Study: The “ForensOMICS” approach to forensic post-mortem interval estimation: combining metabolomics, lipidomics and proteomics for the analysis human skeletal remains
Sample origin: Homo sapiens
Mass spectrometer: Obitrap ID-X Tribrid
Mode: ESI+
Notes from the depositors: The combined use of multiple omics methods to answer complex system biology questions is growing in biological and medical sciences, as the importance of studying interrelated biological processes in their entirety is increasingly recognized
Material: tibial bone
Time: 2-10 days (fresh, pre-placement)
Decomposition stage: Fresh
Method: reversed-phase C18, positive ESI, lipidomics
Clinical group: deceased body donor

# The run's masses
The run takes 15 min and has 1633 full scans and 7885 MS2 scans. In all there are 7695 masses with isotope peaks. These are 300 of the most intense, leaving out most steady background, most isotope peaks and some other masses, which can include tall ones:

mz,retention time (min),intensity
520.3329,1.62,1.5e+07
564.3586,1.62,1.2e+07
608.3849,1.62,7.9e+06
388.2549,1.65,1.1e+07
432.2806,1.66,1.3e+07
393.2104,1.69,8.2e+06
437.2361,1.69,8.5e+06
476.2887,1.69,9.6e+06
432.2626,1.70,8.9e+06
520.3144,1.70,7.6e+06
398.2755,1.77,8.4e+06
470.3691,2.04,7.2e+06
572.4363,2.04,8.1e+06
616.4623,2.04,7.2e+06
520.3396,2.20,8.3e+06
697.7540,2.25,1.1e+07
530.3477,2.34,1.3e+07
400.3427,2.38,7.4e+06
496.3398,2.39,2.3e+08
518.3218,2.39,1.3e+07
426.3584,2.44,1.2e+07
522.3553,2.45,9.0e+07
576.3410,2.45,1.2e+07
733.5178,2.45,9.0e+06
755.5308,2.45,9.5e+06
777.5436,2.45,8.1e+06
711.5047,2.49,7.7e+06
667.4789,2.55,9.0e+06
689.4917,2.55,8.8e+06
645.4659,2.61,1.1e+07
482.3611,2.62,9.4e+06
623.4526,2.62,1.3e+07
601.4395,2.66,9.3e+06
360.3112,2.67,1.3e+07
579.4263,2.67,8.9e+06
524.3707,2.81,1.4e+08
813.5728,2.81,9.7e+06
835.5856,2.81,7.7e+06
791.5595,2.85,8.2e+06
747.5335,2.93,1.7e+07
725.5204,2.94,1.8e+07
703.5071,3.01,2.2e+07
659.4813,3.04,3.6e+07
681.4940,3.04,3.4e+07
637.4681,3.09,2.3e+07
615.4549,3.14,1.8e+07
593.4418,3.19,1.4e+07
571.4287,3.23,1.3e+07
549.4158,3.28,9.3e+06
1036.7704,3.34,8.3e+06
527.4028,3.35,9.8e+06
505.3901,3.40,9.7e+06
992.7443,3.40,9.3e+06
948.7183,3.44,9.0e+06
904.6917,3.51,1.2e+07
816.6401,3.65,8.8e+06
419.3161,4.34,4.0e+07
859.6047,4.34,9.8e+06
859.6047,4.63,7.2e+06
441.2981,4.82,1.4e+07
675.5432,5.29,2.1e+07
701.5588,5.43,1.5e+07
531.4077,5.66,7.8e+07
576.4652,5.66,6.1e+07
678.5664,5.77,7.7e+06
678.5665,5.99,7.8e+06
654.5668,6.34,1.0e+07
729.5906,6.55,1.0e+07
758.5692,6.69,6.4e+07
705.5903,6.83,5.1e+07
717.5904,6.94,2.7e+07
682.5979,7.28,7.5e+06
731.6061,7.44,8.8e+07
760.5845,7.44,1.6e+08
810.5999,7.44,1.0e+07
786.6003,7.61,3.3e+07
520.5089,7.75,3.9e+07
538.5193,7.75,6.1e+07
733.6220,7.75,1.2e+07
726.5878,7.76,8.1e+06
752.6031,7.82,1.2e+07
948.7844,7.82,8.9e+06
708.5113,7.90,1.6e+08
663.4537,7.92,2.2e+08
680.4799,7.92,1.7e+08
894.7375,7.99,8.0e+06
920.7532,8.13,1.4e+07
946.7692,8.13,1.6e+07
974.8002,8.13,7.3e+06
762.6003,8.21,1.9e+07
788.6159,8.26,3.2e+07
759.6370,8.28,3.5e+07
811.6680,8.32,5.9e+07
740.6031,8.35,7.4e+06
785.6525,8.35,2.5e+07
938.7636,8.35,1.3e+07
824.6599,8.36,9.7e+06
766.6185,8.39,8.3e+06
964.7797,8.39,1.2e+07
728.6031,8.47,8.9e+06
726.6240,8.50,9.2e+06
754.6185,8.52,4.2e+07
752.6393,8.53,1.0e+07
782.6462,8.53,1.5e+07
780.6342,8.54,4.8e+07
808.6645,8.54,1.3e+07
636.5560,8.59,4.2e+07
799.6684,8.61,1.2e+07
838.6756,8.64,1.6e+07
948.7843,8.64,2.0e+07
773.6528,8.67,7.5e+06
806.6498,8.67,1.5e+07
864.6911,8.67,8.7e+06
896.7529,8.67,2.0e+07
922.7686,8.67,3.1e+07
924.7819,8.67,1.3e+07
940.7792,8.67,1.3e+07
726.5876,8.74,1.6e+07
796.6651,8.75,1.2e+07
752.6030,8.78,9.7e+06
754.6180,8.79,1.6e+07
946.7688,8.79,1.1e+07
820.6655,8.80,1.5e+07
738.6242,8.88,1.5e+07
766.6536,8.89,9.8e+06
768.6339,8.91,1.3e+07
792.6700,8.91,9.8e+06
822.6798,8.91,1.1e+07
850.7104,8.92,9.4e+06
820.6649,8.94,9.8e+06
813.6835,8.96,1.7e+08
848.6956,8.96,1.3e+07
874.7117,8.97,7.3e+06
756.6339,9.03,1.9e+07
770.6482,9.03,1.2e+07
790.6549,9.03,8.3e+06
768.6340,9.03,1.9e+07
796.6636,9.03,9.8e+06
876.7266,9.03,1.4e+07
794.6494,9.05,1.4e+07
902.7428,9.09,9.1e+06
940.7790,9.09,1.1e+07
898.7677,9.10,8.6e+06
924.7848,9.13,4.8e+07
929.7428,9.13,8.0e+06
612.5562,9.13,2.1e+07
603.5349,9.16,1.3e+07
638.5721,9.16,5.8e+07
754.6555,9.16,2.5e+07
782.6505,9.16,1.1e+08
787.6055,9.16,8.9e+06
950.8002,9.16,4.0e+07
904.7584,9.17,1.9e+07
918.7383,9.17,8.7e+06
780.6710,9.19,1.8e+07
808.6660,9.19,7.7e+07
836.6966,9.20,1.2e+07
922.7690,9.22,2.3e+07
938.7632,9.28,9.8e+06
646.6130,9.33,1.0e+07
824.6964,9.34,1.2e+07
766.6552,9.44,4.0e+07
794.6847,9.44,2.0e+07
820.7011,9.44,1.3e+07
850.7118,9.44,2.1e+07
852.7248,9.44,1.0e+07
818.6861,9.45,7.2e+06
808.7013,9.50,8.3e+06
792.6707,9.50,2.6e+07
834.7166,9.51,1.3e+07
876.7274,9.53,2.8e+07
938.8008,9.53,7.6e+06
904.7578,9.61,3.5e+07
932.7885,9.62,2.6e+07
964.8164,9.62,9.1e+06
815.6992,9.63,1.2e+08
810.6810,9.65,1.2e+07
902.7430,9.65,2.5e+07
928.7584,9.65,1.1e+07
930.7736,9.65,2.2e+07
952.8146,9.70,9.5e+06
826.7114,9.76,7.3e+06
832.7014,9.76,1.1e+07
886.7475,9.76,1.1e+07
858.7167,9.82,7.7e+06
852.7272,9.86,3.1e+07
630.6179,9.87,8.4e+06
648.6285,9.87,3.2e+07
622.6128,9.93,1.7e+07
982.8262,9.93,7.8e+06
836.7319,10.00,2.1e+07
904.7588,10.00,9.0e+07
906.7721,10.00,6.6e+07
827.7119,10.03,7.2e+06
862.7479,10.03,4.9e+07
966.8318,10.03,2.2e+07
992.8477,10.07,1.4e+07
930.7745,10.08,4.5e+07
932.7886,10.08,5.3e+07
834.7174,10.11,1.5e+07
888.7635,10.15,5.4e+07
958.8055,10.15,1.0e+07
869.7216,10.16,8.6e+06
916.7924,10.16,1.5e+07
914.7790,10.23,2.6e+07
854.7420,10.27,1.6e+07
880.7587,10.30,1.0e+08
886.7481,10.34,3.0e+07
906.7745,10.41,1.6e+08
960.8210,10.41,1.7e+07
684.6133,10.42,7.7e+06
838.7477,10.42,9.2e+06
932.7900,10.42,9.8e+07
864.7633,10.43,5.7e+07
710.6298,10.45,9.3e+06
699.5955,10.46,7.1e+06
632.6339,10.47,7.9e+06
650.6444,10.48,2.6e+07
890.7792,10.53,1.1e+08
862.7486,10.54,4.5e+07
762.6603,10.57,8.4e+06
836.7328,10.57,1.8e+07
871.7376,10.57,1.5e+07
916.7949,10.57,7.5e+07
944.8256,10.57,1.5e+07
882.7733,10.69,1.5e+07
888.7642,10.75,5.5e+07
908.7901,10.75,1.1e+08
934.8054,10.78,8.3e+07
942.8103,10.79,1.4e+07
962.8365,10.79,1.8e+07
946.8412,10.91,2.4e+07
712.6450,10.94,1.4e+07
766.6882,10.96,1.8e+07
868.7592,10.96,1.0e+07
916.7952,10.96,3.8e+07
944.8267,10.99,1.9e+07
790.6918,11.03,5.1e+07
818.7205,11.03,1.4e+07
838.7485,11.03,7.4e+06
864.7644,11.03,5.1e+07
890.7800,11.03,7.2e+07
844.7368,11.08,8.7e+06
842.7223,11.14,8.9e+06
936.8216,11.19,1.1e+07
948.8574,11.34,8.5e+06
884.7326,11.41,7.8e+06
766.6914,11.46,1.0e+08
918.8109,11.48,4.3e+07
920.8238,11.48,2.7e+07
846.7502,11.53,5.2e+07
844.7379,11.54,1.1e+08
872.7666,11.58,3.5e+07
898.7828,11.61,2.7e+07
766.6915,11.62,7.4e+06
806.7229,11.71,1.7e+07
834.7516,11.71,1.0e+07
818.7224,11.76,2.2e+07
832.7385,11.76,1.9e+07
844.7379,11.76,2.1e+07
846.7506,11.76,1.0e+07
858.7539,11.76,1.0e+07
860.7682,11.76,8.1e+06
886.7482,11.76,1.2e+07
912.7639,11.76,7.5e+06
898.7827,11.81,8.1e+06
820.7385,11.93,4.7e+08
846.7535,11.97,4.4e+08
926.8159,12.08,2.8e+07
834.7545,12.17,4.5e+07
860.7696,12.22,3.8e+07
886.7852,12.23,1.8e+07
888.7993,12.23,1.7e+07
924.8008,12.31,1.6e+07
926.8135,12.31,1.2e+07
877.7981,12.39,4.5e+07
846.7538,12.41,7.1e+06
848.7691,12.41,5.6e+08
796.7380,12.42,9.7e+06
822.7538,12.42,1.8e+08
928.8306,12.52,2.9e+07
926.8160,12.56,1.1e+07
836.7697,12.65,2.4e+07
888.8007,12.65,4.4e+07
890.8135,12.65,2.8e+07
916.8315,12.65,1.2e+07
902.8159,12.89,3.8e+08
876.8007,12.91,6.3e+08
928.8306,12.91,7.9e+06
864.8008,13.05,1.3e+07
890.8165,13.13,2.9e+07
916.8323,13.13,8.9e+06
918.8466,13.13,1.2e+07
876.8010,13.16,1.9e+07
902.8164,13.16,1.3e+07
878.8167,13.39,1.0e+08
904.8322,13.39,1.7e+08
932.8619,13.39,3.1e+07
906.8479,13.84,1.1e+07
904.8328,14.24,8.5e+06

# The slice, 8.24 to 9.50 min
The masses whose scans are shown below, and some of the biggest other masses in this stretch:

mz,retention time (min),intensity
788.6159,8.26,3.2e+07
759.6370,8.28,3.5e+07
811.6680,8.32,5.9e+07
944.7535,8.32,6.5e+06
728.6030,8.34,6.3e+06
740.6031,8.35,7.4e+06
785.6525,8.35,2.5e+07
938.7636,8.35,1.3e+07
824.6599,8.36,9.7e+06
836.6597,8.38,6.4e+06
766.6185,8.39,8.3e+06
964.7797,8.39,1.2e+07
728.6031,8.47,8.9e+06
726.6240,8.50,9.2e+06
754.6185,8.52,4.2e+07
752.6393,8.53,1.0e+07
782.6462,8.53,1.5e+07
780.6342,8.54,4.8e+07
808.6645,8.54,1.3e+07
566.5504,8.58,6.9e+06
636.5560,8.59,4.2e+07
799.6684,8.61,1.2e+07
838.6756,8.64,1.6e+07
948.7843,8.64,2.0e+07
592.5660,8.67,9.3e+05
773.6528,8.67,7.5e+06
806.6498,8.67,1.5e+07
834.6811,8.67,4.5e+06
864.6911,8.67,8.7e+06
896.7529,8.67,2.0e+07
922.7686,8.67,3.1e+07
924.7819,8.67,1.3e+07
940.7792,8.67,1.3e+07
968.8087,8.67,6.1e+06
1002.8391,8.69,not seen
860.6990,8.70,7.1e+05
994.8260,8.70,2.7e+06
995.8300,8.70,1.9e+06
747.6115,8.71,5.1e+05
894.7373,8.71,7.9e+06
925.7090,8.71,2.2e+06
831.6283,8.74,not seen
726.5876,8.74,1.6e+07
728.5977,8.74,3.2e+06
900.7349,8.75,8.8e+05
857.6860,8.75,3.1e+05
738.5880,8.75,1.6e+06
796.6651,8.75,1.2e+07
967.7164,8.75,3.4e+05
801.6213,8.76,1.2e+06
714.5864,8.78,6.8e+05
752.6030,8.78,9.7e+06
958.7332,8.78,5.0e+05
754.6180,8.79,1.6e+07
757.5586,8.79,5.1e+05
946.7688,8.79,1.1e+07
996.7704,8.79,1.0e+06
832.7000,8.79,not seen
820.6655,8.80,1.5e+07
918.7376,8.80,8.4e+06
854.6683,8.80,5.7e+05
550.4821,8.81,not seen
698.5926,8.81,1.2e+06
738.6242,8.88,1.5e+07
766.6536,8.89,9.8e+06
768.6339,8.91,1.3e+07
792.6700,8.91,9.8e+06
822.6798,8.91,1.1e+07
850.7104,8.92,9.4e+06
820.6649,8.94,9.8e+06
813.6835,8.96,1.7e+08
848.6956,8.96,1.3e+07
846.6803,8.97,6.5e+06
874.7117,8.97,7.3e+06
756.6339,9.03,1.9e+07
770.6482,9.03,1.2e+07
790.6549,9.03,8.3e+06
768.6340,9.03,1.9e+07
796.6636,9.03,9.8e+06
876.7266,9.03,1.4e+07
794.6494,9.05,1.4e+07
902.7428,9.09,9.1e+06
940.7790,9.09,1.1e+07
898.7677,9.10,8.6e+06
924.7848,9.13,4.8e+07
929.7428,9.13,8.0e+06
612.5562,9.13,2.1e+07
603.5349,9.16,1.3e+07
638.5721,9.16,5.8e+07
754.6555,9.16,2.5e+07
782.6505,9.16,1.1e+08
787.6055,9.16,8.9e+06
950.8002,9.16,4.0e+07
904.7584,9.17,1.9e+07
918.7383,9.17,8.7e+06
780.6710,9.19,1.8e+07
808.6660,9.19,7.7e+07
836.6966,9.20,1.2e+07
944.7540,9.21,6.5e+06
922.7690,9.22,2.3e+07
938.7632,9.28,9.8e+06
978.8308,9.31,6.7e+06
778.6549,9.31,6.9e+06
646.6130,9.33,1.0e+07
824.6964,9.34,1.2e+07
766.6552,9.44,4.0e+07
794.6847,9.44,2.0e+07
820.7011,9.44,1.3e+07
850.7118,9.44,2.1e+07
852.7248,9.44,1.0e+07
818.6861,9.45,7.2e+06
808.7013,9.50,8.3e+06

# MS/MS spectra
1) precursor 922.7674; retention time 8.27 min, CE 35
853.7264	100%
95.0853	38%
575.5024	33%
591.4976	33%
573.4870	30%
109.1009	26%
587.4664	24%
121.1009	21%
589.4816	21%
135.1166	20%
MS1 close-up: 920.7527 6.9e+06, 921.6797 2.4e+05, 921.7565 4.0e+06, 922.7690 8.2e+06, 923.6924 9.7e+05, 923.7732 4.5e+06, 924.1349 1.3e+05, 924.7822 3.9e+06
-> Tentative composition C55H104NO9+.
Peak formulas, by exact mass: 95.0853 = C7H11+ | 109.1009 = C8H13+ | 121.1009 = C9H13+ | 135.1166 = C10H15+ | 573.4870 = C37H65O4+ | 575.5024 = C37H67O4+ | 589.4816 = C37H65O5+ | 591.4976 = C37H67O5+

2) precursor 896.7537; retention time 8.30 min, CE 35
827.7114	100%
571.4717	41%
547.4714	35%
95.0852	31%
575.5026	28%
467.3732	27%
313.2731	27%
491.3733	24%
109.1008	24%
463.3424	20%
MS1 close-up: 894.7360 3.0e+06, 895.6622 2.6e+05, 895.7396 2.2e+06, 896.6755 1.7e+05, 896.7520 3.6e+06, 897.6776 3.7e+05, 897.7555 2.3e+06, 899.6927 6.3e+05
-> Fragments with one fitting formula: 109.1008 C8H13+, 95.0852 C7H11+.

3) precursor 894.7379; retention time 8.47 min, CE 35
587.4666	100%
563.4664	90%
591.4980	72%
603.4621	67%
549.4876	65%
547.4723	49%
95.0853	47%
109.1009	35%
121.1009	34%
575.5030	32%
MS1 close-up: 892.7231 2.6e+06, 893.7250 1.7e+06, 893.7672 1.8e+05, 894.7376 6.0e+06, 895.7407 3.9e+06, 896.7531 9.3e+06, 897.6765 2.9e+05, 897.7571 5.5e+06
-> Fragments with one fitting formula: 121.1009 C9H13+, 109.1009 C8H13+, 95.0853 C7H11+.

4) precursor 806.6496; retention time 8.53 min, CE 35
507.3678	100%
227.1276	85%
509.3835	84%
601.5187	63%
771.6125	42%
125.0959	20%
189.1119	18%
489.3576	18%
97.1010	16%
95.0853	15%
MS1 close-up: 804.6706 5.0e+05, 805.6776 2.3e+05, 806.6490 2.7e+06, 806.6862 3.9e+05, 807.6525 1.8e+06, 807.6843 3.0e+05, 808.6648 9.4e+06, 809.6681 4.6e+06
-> Tentative composition C48H88NO8+.
Peak formulas, by exact mass: 95.0853 = C7H11+ | 97.1010 = C7H13+ | 125.0959 = C8H13O+ | 189.1119 = C9H17O4+ | 227.1276 = C12H19O4+ | 489.3576 = C30H49O5+ | 507.3678 = C30H51O6+ | 509.3835 = C30H53O6+ | 601.5187 = C39H69O4+ | 771.6125 = C48H83O7+ (H2O + NH3 lost)

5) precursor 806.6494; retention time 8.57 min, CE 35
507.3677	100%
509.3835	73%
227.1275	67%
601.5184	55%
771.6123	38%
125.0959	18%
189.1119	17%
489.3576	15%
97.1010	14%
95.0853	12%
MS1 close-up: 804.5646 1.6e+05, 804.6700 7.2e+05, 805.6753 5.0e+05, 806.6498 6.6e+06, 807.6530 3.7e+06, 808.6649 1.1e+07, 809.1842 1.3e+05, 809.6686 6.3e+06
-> Tentative composition C48H88NO8+.
Peak formulas, by exact mass: 95.0853 = C7H11+ | 97.1010 = C7H13+ | 125.0959 = C8H13O+ | 189.1119 = C9H17O4+ | 227.1275 = C12H19O4+ | 489.3576 = C30H49O5+ | 507.3677 = C30H51O6+ | 509.3835 = C30H53O6+ | 601.5184 = C39H69O4+ | 771.6123 = C48H83O7+ (H2O + NH3 lost)

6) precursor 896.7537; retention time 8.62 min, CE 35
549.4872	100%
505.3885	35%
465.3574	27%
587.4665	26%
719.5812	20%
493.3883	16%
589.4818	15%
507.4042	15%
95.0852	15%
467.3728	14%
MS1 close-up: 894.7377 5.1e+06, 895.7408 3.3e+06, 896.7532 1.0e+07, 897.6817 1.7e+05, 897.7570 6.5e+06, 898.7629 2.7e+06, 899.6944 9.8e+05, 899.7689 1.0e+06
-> Fragments with one fitting formula: 95.0852 C7H11+.

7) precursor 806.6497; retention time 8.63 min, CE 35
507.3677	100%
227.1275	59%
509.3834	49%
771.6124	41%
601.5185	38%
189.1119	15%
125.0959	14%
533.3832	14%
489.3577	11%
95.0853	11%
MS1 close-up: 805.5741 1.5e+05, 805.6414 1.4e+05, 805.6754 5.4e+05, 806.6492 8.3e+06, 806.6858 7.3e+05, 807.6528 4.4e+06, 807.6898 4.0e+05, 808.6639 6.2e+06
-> Tentative composition C48H88NO8+.
Peak formulas, by exact mass: 95.0853 = C7H11+ | 125.0959 = C8H13O+ | 189.1119 = C9H17O4+ | 227.1275 = C12H19O4+ | 489.3577 = C30H49O5+ | 507.3677 = C30H51O6+ | 509.3834 = C30H53O6+ | 533.3832 = C32H53O6+ | 601.5185 = C39H69O4+ | 771.6124 = C48H83O7+ (H2O + NH3 lost)

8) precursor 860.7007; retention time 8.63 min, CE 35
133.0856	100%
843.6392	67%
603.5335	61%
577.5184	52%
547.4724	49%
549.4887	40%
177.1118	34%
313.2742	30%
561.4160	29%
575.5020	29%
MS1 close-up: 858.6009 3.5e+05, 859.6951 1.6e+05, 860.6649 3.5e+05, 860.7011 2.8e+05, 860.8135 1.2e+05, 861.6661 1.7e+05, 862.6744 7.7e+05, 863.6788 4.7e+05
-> Fragments with one fitting formula: 133.0856 C6H13O3+. Possible markers: 133.0856 (polyethylene glycol unit). The spectrum may be mixed.

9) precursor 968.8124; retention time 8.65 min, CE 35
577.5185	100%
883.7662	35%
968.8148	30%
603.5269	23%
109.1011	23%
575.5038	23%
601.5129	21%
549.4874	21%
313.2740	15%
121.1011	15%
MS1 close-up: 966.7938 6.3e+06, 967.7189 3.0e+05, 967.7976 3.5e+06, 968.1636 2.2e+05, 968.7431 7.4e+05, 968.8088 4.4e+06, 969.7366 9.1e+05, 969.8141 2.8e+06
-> Fragments with one fitting formula: 121.1011 C9H13+, 109.1011 C8H13+.

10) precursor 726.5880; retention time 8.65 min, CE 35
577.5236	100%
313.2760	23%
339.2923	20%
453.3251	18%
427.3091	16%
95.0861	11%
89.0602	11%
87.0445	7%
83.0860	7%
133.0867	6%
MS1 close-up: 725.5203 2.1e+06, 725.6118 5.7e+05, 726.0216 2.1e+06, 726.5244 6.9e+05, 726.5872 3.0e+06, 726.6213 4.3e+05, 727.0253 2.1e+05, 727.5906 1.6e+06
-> Ion formula C42H80NO8+; adduct and structure open. The spectrum may be mixed.

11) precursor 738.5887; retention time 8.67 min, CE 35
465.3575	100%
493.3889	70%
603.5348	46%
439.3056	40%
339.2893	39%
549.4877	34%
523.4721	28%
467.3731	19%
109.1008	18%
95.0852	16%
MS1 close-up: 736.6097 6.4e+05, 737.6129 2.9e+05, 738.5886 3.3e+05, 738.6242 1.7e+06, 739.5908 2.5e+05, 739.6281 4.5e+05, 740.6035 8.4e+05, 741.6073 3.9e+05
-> Tentative composition C43H80NO8+.
Peak formulas, by exact mass: 95.0852 = C7H11+ | 109.1008 = C8H13+ | 339.2893 = C21H39O3+ | 439.3056 = C25H43O6+ | 465.3575 = C28H49O5+ | 467.3731 = C28H51O5+ | 493.3889 = C30H53O5+ | 523.4721 = C33H63O4+ | 549.4877 = C35H65O4+ (C8H15NO4 lost) | 603.5348 = C39H71O4+ (C4H9NO4 lost)

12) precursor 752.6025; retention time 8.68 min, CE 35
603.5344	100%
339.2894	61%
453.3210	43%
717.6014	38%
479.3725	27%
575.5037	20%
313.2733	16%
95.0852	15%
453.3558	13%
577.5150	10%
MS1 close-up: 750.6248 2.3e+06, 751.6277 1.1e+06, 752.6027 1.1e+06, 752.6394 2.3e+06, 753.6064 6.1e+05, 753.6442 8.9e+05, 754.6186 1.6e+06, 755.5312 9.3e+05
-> Tentative composition C44H82NO8+. The spectrum may be mixed.
Peak formulas, by exact mass: 95.0852 = C7H11+ | 313.2733 = C19H37O3+ | 339.2894 = C21H39O3+ | 453.3210 = C26H45O6+ | 453.3558 = C27H49O5+ | 479.3725 = C29H51O5+ | 575.5037 = C37H67O4+ (C7H15NO4 lost) | 603.5344 = C39H71O4+ (C5H11NO4 lost)

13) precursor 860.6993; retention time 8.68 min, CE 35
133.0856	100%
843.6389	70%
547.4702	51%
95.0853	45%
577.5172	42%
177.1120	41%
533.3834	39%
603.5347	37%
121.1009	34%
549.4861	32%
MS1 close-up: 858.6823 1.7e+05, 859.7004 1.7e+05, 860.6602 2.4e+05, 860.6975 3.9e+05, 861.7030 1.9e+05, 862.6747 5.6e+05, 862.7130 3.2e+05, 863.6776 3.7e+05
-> Fragments with one fitting formula: 133.0856 C6H13O3+, 121.1009 C9H13+, 95.0853 C7H11+. Possible markers: 133.0856 (polyethylene glycol unit).

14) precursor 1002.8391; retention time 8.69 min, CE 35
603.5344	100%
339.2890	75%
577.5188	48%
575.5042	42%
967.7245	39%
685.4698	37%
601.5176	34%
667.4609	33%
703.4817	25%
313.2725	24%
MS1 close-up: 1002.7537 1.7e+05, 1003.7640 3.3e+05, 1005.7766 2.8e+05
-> No confident match or formula.

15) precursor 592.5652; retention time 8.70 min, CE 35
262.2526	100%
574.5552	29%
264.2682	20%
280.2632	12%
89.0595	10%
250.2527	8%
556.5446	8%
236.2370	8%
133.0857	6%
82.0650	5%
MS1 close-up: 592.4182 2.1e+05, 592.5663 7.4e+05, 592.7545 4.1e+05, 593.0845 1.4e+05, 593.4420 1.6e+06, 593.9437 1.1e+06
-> Tentatively the lipid Cer 38:2;O2 (C38H73NO3, [M+H]+). The spectrum may be mixed.
Peak formulas, by exact mass: 82.0650 = C5H8N+ | 236.2370 = C16H30N+ | 250.2527 = C17H32N+ | 262.2526 = C18H32N+ | 264.2682 = C18H34N+ | 280.2632 = C18H34NO+ | 556.5446 = C38H70NO+ (2 H2O lost) | 574.5552 = C38H72NO2+ (H2O lost)

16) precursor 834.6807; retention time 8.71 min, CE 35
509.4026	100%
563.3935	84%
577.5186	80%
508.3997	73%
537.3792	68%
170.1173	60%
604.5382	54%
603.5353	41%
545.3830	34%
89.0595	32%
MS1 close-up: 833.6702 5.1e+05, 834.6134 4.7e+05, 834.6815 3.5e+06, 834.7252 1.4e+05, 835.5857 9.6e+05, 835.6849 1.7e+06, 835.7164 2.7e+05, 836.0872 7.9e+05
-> Fragments with one fitting formula: 170.1173 C9H16NO2+, 89.0595 C4H9O2+. Possible markers: 89.0595 (polyethylene glycol unit).

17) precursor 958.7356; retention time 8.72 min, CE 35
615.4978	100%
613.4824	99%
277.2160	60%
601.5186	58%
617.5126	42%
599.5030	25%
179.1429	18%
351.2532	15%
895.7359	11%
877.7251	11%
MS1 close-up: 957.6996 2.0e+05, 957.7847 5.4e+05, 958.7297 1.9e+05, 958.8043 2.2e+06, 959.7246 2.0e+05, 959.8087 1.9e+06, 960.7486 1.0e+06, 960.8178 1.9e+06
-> Unknown. The spectrum may be mixed.

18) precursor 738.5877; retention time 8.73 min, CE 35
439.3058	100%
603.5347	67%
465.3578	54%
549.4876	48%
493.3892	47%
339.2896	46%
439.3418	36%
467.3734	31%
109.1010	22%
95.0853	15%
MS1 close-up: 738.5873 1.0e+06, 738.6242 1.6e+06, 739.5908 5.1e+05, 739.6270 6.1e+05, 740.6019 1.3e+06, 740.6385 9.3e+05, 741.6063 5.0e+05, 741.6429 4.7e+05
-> Tentative composition C43H80NO8+.
Peak formulas, by exact mass: 95.0853 = C7H11+ | 109.1010 = C8H13+ | 339.2896 = C21H39O3+ | 439.3058 = C25H43O6+ | 439.3418 = C26H47O5+ | 465.3578 = C28H49O5+ | 467.3734 = C28H51O5+ | 493.3892 = C30H53O5+ | 549.4876 = C35H65O4+ (C8H15NO4 lost) | 603.5347 = C39H71O4+ (C4H9NO4 lost)

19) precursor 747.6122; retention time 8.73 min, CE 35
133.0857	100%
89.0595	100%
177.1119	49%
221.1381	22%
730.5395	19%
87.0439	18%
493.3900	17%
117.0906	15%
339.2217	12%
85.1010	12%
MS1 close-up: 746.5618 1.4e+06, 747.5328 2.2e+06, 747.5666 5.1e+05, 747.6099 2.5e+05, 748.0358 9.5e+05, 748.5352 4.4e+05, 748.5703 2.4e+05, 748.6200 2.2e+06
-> Fragments with one fitting formula: 133.0857 C6H13O3+, 117.0906 C6H13O2+, 89.0595 C4H9O2+, 87.0439 C4H7O2+, 85.1010 C6H13+. Possible markers: 133.0857 (polyethylene glycol unit), 89.0595 (polyethylene glycol unit). The spectrum may be mixed.

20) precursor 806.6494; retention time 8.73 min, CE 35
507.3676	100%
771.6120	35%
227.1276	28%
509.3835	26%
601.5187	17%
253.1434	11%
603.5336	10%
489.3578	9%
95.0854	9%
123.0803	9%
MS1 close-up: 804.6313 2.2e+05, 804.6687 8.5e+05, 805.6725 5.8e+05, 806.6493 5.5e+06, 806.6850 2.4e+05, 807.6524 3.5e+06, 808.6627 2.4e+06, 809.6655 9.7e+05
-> Tentative composition C48H88NO8+.
Peak formulas, by exact mass: 95.0854 = C7H11+ | 123.0803 = C8H11O+ | 227.1276 = C12H19O4+ | 253.1434 = C14H21O4+ | 489.3578 = C30H49O5+ | 507.3676 = C30H51O6+ | 509.3835 = C30H53O6+ | 601.5187 = C39H69O4+ | 603.5336 = C39H71O4+ | 771.6120 = C48H83O7+ (H2O + NH3 lost)

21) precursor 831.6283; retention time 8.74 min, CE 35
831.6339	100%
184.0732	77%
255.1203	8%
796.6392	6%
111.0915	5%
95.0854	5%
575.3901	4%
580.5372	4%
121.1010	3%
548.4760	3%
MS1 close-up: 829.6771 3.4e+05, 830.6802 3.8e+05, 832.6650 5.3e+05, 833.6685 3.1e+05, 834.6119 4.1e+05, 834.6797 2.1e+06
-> Fragments with one fitting formula: 111.0915 C6H11N2+, 95.0854 C7H11+.

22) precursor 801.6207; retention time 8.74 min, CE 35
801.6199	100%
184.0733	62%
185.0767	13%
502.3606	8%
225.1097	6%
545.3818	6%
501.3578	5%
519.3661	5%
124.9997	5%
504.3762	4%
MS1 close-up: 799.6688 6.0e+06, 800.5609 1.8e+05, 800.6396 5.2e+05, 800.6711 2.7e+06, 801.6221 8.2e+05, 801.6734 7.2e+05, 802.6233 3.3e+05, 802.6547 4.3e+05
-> [M+H]+ of C45H86NO8P; a weak lead is CCCCCC=CCC=CCCCCCCCC(=O)OC(COC(=O)CCCCCCCCCCCCCCCCCCC)COP(=O)(O)OCCN(C)C or something close to it. The selected precursor is its M+1 isotope peak.

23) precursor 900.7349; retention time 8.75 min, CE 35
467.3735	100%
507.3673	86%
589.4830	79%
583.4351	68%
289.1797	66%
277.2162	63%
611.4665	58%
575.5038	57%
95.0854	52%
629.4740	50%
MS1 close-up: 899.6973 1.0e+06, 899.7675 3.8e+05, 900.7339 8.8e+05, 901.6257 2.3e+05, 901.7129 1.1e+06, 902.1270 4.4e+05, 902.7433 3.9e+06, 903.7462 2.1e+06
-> Fragments with one fitting formula: 95.0854 C7H11+.

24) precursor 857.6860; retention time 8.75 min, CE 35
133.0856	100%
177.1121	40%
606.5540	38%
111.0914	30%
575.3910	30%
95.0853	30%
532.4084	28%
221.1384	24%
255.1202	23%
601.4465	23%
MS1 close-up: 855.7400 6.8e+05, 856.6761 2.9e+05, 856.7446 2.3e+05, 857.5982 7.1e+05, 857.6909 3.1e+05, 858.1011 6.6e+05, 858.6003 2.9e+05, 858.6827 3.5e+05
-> Fragments with one fitting formula: 133.0856 C6H13O3+, 111.0914 C6H11N2+, 95.0853 C7H11+. Possible markers: 133.0856 (polyethylene glycol unit). The spectrum may be mixed.

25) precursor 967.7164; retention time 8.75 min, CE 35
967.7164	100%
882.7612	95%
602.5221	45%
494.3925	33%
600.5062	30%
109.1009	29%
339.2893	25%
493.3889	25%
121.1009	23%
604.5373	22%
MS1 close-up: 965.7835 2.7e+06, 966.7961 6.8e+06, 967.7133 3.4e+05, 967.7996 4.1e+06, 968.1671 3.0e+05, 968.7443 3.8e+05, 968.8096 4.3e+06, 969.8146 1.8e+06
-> Fragments with one fitting formula: 121.1009 C9H13+, 109.1009 C8H13+. The spectrum may be mixed.

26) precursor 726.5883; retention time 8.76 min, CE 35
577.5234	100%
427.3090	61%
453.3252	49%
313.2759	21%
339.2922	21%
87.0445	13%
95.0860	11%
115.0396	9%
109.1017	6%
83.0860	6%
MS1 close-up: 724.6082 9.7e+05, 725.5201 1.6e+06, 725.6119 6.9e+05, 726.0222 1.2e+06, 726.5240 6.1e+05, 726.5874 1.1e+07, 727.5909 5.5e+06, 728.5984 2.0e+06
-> Fragments with one fitting formula: 87.0445 C4H7O2+, 83.0860 C6H11+.

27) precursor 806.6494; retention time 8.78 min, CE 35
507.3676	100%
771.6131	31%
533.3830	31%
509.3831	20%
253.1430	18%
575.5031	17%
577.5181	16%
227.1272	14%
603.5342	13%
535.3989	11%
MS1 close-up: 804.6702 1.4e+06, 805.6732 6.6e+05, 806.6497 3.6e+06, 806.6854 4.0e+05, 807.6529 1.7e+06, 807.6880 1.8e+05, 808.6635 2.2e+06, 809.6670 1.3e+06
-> Tentative composition C48H88NO8+.
Peak formulas, by exact mass: 227.1272 = C12H19O4+ | 253.1430 = C14H21O4+ | 507.3676 = C30H51O6+ | 509.3831 = C30H53O6+ | 533.3830 = C32H53O6+ | 535.3989 = C32H55O6+ | 575.5031 = C37H67O4+ | 577.5181 = C37H69O4+ | 603.5342 = C39H71O4+ | 771.6131 = C48H83O7+ (H2O + NH3 lost)

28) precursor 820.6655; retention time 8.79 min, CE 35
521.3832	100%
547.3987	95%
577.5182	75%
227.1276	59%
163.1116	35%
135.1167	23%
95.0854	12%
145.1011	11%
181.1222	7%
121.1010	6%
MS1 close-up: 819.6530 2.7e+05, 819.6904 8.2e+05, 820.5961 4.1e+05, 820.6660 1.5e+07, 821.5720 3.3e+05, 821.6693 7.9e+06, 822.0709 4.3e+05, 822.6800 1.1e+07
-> Tentative composition C49H90NO8+.
Peak formulas, by exact mass: 95.0854 = C7H11+ | 121.1010 = C9H13+ | 135.1167 = C10H15+ | 145.1011 = C11H13+ | 163.1116 = C11H15O+ | 181.1222 = C11H17O2+ | 227.1276 = C12H19O4+ | 521.3832 = C31H53O6+ | 547.3987 = C33H55O6+ | 577.5182 = C37H69O4+

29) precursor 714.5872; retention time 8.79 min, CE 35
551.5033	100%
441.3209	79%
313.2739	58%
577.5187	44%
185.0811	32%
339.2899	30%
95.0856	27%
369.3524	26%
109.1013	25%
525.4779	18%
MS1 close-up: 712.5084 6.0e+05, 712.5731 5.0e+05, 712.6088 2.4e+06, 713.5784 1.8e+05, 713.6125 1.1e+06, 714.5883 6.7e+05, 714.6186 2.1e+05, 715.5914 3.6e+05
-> Tentative composition C41H80NO8+.
Peak formulas, by exact mass: 95.0856 = C7H11+ | 109.1013 = C8H13+ | 185.0811 = C9H13O4+ | 313.2739 = C19H37O3+ | 339.2899 = C21H39O3+ | 441.3209 = C25H45O6+ | 551.5033 = C35H67O4+ (C6H13NO4 lost) | 577.5187 = C37H69O4+ (C4H11NO4 lost)

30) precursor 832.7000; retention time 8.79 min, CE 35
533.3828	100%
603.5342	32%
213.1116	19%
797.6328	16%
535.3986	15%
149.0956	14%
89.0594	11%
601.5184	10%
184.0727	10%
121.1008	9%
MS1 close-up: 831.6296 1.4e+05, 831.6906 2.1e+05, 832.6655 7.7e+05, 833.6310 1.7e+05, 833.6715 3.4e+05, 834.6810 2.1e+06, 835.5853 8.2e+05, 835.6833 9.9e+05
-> Fragments with one fitting formula: 149.0956 C10H13O+, 121.1008 C9H13+, 89.0594 C4H9O2+.

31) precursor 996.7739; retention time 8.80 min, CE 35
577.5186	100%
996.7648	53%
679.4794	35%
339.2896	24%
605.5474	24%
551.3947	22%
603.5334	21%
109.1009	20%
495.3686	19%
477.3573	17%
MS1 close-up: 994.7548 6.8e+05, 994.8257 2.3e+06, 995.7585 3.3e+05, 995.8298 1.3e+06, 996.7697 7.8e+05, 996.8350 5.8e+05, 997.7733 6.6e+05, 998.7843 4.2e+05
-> Fragments with one fitting formula: 109.1009 C8H13+.

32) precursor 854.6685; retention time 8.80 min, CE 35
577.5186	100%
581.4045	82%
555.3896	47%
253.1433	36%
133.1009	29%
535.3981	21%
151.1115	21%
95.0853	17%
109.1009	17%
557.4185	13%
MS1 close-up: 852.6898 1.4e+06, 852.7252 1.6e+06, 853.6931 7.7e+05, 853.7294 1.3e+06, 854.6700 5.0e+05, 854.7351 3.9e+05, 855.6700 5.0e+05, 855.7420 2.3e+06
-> Likely the lipid HexCer 41:0;O4 (C47H93NO10, [M+Na]+). Another ion of the same compound would help confirm this.
Peak formulas, by exact mass: 95.0853 = C7H11+ | 109.1009 = C8H13+ | 133.1009 = C10H13+ | 151.1115 = C10H15O+ | 253.1433 = C14H21O4+ | 577.5186 = C37H69O4+

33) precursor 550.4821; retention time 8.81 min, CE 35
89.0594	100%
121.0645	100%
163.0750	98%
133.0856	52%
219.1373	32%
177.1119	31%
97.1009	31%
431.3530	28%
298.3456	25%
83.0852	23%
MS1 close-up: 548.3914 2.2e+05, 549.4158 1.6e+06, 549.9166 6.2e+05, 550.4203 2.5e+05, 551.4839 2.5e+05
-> Tentative composition C34H64NO4+.
Peak formulas, by exact mass: 83.0852 = C6H11+ | 97.1009 = C7H13+ | 121.0645 = C8H9O+ | 163.0750 = C10H11O2+ | 219.1373 = C14H19O2+ | 298.3456 = C20H44N+

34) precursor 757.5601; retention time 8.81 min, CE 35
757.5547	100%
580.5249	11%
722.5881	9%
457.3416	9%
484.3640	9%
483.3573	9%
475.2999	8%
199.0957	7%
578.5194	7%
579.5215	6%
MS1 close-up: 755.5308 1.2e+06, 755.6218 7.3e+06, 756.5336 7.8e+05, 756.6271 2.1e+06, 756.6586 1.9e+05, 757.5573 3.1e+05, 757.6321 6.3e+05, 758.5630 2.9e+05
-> Tentative composition C44H78NaO8+. This scan alone may not settle the call. The spectrum may be mixed.

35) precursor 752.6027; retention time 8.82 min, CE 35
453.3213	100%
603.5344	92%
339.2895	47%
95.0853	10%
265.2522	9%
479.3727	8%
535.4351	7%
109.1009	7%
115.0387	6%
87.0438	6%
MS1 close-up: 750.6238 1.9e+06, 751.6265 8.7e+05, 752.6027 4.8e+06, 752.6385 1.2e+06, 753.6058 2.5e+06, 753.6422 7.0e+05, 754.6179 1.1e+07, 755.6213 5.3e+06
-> Tentative composition C44H82NO8+.
Peak formulas, by exact mass: 87.0438 = C4H7O2+ | 95.0853 = C7H11+ | 109.1009 = C8H13+ | 115.0387 = C5H7O3+ | 265.2522 = C18H33O+ | 339.2895 = C21H39O3+ | 453.3213 = C26H45O6+ | 479.3727 = C29H51O5+ | 535.4351 = C33H59O5+ | 603.5344 = C39H71O4+ (C5H11NO4 lost)

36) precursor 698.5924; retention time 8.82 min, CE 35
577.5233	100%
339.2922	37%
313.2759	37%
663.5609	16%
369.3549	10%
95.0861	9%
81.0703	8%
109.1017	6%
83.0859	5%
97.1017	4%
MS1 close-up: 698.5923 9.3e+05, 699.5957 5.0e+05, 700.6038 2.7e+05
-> Tentative composition C41H80NO7+.

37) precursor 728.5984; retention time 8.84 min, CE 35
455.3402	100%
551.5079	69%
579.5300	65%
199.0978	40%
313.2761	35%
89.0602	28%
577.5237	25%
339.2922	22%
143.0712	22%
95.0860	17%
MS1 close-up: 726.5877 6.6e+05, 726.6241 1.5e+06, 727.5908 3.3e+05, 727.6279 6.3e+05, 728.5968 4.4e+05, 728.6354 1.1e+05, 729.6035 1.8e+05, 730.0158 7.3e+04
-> Unknown.

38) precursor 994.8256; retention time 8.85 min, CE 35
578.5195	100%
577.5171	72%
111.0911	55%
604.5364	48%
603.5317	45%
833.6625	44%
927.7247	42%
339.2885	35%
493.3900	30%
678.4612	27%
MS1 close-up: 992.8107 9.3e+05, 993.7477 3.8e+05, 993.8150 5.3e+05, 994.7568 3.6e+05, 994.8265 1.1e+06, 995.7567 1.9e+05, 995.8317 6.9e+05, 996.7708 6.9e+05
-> Fragments with one fitting formula: 111.0911 C6H11N2+.

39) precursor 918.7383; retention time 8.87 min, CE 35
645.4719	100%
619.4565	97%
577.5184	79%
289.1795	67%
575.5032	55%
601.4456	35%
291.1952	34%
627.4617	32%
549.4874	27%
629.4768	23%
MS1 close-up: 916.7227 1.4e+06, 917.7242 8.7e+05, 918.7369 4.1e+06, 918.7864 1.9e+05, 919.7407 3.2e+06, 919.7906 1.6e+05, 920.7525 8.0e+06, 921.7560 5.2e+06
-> Tentative composition C55H100NO9+.
Peak formulas, by exact mass: 289.1795 = C18H25O3+ | 291.1952 = C18H27O3+ | 549.4874 = C35H65O4+ | 575.5032 = C37H67O4+ | 577.5184 = C37H69O4+ | 601.4456 = C37H61O6+ | 619.4565 = C37H63O7+ | 629.4768 = C39H65O6+ | 645.4719 = C39H65O7+

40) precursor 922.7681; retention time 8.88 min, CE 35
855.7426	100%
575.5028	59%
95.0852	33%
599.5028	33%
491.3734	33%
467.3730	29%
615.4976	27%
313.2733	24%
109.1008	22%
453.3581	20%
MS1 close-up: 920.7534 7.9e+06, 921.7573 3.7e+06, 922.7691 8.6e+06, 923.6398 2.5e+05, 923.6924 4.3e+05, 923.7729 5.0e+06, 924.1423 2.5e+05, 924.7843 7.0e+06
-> Tentative composition C55H104NO9+. This scan alone may not settle the call.
Peak formulas, by exact mass: 95.0852 = C7H11+ | 109.1008 = C8H13+ | 313.2733 = C19H37O3+ | 453.3581 = C27H49O5+ | 467.3730 = C28H51O5+ | 491.3734 = C30H51O5+ | 575.5028 = C37H67O4+

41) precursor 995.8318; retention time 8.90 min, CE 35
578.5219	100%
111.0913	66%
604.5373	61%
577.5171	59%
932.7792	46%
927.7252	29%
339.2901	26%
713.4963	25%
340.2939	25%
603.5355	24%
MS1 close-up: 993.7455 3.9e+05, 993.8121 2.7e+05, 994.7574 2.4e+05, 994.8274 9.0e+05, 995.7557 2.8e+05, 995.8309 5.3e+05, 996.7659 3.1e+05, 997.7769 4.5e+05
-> Fragments with one fitting formula: 111.0913 C6H11N2+.

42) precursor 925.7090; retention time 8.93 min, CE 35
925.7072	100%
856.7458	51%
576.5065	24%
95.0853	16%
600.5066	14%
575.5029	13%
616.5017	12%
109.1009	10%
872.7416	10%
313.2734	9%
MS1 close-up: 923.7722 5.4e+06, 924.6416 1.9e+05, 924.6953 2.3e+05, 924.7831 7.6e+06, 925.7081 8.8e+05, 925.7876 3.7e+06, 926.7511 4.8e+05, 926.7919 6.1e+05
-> Tentative composition C55H98NaO9+. Another ion of the same compound would help confirm this. The spectrum may be mixed.
Peak formulas, by exact mass: 95.0853 = C7H11+ | 109.1009 = C8H13+ | 313.2734 = C19H37O3+ | 575.5029 = C37H67O4+ | 925.7072 = C55H98NaO9+ precursor

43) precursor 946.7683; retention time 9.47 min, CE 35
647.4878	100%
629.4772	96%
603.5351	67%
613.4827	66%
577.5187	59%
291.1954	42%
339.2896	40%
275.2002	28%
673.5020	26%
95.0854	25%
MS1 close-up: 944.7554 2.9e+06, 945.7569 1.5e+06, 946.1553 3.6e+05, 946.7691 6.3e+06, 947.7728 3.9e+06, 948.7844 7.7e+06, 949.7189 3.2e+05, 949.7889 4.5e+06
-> Tentative composition C57H104NO9+.
Peak formulas, by exact mass: 95.0854 = C7H11+ | 275.2002 = C18H27O2+ | 291.1954 = C18H27O3+ | 339.2896 = C21H39O3+ | 577.5187 = C37H69O4+ | 603.5351 = C39H71O4+ | 613.4827 = C39H65O5+ | 629.4772 = C39H65O6+ | 647.4878 = C39H67O7+ | 673.5020 = C41H69O7+

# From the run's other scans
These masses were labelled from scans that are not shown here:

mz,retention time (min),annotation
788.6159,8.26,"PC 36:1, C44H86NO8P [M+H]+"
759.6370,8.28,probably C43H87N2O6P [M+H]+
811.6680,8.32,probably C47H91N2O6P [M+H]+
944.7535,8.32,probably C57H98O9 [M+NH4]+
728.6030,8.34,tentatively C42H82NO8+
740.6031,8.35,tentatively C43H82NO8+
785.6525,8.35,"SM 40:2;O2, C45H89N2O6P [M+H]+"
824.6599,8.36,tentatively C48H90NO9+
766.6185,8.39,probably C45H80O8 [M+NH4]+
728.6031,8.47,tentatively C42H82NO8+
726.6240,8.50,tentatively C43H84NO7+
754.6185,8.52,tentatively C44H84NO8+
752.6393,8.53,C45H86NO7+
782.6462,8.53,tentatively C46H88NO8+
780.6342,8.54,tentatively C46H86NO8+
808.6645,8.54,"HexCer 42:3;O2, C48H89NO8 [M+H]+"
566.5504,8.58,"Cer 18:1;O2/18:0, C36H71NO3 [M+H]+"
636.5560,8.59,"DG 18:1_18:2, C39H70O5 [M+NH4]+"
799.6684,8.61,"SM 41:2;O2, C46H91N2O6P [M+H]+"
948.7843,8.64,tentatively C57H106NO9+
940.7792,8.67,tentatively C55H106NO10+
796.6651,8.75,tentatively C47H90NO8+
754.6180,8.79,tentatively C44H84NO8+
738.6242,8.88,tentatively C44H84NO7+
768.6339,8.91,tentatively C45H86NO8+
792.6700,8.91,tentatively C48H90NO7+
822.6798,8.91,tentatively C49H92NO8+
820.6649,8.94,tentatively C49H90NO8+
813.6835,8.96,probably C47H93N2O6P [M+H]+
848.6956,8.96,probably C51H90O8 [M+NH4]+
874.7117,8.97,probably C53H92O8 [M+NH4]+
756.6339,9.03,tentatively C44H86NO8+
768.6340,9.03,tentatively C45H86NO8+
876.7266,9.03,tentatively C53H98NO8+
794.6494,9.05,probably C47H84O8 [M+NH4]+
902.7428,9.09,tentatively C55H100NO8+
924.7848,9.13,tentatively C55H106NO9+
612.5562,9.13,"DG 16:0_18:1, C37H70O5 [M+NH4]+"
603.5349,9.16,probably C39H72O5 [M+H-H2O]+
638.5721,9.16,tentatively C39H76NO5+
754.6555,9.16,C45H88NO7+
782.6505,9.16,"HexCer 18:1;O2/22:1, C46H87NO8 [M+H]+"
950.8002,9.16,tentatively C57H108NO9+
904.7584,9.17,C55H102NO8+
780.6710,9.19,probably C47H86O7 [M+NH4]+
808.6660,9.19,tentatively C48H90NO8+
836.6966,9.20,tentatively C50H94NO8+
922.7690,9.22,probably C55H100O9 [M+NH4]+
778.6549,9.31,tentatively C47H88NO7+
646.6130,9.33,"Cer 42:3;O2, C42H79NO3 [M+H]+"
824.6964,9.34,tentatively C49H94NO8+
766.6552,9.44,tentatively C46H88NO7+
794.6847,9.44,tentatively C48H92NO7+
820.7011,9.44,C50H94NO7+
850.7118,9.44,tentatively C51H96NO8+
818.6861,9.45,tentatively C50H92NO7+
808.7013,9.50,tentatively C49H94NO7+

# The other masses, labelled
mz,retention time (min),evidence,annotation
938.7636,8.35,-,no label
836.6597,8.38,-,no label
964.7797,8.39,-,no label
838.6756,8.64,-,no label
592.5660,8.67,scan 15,"tentatively Cer 38:2;O2, C38H73NO3 [M+H]+ (the spectrum may be mixed)"
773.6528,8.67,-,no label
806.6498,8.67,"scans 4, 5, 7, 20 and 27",tentatively C48H88NO8+
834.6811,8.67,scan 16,no label
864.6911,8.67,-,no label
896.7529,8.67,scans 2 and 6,no label
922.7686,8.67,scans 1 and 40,tentatively C55H104NO9+
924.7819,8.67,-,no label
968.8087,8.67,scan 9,no label
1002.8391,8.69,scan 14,no label
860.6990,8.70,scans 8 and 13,no label
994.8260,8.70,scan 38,no label
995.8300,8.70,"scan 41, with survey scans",probably an isotope peak of 994.8260
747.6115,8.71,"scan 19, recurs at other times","no label (perhaps background, or a peak's tail)"
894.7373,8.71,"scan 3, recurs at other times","no label (perhaps background, or a peak's tail)"
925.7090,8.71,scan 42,tentatively C55H98NaO9+ (the spectrum may be mixed)
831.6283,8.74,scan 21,no label
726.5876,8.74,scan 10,probably C42H80NO8+ (the spectrum may be mixed)
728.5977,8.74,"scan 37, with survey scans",probably an isotope peak of 726.5876
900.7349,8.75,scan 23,no label
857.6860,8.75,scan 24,no label
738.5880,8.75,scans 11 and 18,tentatively C43H80NO8+
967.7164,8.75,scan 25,no label
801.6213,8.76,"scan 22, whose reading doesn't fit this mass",no label
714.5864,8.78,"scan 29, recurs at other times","tentatively C41H80NO8+ (perhaps background, or a peak's tail)"
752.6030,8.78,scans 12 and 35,tentatively C44H82NO8+ (the spectrum may be mixed)
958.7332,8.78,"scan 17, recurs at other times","no label (perhaps background, or a peak's tail)"
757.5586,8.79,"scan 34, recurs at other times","tentatively C44H78NaO8+ (the spectrum may be mixed) (perhaps background, or a peak's tail)"
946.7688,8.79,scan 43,tentatively C57H104NO9+
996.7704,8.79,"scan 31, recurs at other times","no label (perhaps background, or a peak's tail)"
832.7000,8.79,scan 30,no label
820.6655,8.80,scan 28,tentatively C49H90NO8+
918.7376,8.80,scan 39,tentatively C55H100NO9+
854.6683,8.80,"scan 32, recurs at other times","likely HexCer 41:0;O4, C47H93NO10 [M+Na]+ (perhaps background, or a peak's tail)"
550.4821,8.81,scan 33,"tentatively C34H64NO4+ (not in the survey scan, so doubtful)"
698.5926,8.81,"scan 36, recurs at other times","tentatively C41H80NO7+ (perhaps background, or a peak's tail)"
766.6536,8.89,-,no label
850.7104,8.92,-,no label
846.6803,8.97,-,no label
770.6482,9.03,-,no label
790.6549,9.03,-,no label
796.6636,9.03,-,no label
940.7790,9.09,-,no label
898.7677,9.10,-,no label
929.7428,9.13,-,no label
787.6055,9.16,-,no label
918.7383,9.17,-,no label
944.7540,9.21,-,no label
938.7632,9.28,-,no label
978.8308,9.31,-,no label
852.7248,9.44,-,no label